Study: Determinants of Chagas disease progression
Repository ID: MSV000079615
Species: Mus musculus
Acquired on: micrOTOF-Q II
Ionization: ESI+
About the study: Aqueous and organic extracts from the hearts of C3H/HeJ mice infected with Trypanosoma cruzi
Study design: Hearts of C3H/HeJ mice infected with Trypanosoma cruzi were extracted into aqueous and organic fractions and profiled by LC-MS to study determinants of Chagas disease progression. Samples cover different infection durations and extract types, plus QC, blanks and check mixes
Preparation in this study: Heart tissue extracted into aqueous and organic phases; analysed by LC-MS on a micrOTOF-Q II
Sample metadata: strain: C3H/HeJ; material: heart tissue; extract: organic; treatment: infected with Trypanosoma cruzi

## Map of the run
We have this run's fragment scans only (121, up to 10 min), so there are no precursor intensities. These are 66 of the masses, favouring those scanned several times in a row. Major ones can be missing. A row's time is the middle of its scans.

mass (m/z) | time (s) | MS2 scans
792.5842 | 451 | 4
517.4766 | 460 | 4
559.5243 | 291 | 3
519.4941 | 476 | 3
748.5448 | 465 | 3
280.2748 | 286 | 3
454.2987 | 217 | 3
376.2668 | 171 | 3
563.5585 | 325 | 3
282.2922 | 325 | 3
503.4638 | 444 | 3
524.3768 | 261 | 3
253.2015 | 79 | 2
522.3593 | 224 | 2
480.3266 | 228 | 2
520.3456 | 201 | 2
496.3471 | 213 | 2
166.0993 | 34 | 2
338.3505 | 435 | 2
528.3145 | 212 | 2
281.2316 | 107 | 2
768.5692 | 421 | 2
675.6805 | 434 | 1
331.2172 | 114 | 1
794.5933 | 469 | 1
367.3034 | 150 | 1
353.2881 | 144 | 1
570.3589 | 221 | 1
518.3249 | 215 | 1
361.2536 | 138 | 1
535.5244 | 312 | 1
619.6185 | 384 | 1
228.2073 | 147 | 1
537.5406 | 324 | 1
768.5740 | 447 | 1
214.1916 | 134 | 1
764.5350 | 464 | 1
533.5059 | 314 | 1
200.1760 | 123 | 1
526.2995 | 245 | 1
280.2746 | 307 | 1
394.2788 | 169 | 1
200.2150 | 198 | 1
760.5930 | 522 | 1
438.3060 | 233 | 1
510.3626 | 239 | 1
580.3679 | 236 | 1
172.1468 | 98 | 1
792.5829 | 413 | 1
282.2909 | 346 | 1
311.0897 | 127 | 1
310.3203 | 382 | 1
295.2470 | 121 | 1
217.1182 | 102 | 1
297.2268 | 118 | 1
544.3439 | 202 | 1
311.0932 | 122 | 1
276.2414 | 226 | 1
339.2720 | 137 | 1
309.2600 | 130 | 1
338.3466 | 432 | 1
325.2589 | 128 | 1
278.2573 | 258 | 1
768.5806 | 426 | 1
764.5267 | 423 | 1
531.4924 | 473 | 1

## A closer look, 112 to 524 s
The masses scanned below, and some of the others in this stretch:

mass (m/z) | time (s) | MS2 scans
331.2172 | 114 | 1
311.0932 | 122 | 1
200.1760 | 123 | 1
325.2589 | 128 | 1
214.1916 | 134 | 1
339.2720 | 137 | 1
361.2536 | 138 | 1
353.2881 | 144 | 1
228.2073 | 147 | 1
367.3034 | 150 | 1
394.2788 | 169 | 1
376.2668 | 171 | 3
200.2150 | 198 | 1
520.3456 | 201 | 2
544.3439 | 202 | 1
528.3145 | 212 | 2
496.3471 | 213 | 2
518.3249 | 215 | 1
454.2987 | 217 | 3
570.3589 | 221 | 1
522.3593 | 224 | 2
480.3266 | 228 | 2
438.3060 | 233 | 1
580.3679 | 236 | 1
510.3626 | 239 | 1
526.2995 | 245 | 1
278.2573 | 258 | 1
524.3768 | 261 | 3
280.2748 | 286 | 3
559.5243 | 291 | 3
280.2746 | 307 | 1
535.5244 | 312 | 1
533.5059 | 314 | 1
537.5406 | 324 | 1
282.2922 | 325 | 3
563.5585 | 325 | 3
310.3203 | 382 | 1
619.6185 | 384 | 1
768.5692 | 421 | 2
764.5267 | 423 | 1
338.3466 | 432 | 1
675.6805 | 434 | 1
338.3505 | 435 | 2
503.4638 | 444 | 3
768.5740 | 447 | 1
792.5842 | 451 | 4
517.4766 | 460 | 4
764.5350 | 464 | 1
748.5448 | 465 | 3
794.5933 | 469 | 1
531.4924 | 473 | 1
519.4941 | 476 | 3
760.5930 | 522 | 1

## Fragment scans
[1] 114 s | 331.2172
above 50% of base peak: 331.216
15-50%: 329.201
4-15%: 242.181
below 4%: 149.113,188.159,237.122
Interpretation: Ion formula probably C23H27N2+. A better scan would help confirm this.

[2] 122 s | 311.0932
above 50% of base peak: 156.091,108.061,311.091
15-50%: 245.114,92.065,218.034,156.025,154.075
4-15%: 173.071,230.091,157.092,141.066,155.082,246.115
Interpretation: No confident match or formula.

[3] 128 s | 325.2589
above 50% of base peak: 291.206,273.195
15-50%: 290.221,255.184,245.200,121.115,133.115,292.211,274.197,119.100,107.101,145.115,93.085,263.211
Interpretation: Precursor loses H2O + NH3 to 290.221.

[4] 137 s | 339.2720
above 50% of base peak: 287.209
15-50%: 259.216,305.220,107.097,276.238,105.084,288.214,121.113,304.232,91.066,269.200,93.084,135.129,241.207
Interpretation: Precursor loses H2O + NH3 to 304.232.

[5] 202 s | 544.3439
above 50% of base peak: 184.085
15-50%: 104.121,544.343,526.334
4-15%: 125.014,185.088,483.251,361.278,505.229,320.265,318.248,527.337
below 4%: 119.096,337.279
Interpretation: Probably LPC 20:4, C28H50NO7P, as [M+H]+. A better scan would help confirm this. Confidence 0.79.
Annotated peaks:
- m/z 544.343 precursor
- m/z 526.334 C28H49NO6P+

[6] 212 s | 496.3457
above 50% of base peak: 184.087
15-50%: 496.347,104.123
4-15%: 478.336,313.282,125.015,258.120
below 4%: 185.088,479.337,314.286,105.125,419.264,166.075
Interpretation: Ion formula probably C24H51NO7P+. A better scan would help confirm this. Confidence 0.84.

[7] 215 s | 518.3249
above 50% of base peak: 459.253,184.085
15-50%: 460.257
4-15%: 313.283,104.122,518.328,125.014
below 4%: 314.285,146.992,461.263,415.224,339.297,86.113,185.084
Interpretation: Probably LPC 16:0, C24H50NO7P, as [M+Na]+. Confidence 0.71.
Annotated peaks:
- m/z 518.328 precursor
- m/z 459.253 C21H41NaO7P+

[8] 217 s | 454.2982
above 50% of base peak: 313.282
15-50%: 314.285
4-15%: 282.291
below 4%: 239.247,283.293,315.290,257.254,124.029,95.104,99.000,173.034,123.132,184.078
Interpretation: Ion formula C21H45NO7P+; adduct and structure open. A better scan would help confirm this.

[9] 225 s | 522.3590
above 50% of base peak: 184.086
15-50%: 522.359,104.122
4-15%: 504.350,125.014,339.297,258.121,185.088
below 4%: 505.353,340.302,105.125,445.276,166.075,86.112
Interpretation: Ion formula probably C26H53NO7P+. A better scan would help confirm this. Confidence 0.88.
Annotated peaks:
- m/z 522.359 precursor
- m/z 504.350 C26H51NO6P+

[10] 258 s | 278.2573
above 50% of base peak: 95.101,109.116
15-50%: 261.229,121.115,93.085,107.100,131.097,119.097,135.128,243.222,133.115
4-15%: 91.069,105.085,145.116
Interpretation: Precursor loses NH3 to 261.229.

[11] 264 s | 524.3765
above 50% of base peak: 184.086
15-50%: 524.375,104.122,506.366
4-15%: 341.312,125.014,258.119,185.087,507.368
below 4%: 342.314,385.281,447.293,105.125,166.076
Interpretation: Ion formula probably C26H55NO7P+. A better scan would help confirm this. Confidence 0.82.
Annotated peaks:
- m/z 524.375 precursor
- m/z 506.366 C26H53NO6P+

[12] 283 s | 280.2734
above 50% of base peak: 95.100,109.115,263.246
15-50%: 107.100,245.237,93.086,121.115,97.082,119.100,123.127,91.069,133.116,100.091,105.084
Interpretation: Precursor loses NH3 to 263.246, H2O + NH3 to 245.237.

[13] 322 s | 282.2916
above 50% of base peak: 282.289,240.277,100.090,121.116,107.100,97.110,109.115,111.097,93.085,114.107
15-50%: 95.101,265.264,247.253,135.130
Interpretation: Precursor loses NH3 to 265.264, H2O + NH3 to 247.253.

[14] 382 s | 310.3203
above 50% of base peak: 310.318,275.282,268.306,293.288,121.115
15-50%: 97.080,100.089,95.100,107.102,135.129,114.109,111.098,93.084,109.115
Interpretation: Precursor loses H2O + NH3 to 275.282.

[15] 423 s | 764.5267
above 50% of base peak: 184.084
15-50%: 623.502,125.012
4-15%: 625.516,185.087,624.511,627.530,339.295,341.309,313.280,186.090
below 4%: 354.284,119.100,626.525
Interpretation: Ion formula probably C43H75NO8P+. Much of the strong signal is not assigned to this ion.

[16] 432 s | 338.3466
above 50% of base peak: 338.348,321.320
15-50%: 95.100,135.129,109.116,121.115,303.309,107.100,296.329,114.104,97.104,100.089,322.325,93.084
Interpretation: Precursor loses NH3 to 321.320, H2O + NH3 to 303.309.

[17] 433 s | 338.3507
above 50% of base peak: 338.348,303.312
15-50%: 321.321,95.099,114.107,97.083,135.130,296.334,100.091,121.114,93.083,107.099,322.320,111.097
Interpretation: Precursor loses NH3 to 321.321, H2O + NH3 to 303.312.

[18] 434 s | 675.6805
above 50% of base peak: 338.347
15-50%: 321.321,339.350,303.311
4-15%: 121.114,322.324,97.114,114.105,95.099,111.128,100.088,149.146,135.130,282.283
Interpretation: Ion formula C44H87N2O2+; adduct and structure open. A better scan would help confirm this. Much of the strong signal is not assigned to this ion.

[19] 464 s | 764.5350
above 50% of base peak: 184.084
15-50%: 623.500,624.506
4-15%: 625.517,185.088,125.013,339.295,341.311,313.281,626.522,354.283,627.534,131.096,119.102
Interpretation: Ion formula probably C43H75NO8P+. Confidence 0.60.
Annotated peaks:
- m/z 354.283 C24H36NO+

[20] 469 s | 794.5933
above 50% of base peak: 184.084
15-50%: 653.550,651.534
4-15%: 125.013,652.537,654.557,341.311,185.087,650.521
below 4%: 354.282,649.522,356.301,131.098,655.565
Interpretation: Ion formula probably C42H85NO10P+. Confidence 0.56.
Annotated peaks:
- m/z 654.557 C39H77NO4P+
- m/z 653.550 C36H78O7P+
- m/z 184.084 C5H14NO6+

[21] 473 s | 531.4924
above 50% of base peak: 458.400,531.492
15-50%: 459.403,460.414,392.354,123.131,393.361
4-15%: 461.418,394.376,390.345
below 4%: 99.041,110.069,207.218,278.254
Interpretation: Ranked ion formulas (unconfirmed): C34H63N2O2+ 0.66. If right, neutral C34H62N2O2, [M+H]+. Under C34H63N2O2+: fragment formulas: 460.414 C30H54NO2+, 458.400 C30H52NO2+, 392.354 C25H46NO2+.

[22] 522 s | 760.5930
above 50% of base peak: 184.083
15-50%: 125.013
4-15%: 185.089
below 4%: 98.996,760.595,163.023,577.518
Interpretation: Ion formula probably C42H83NO8P+. A better scan would help confirm this.

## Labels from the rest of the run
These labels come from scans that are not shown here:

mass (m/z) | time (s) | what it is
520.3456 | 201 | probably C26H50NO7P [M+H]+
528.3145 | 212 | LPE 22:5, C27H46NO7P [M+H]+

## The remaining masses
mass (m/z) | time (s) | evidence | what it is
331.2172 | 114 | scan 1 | tentatively C23H27N2+
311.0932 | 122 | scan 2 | unknown
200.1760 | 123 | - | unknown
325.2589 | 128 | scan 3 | unknown
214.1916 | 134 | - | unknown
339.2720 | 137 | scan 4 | unknown
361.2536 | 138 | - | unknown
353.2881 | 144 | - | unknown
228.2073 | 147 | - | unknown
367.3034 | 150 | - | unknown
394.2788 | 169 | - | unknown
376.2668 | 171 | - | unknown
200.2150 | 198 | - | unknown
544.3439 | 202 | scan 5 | likely LPC 20:4, C28H50NO7P [M+H]+
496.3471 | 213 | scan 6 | tentatively C24H51NO7P+
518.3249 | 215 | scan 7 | likely LPC 16:0, C24H50NO7P [M+Na]+
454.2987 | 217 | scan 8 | probably C21H45NO7P+
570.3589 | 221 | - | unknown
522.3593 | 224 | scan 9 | tentatively C26H53NO7P+
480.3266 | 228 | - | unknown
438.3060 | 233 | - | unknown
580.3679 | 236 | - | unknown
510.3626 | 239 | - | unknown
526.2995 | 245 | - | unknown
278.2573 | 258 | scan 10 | unknown
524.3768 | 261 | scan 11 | tentatively C26H55NO7P+
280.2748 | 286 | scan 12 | unknown
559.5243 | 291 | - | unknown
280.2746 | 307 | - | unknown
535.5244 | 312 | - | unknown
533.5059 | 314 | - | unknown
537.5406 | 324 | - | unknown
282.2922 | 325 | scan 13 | unknown
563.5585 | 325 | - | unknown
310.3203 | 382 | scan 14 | unknown
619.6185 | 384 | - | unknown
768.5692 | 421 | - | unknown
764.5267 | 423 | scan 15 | tentatively C43H75NO8P+ (the spectrum may be mixed)
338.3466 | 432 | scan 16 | unknown
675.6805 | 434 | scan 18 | probably C44H87N2O2+ (the spectrum may be mixed)
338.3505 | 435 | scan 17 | unknown
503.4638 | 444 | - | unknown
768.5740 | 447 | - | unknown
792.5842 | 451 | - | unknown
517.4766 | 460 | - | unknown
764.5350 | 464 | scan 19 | tentatively C43H75NO8P+
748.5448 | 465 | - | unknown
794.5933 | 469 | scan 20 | tentatively C42H85NO10P+
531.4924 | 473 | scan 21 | unknown
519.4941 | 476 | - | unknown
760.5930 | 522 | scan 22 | tentatively C42H83NO8P+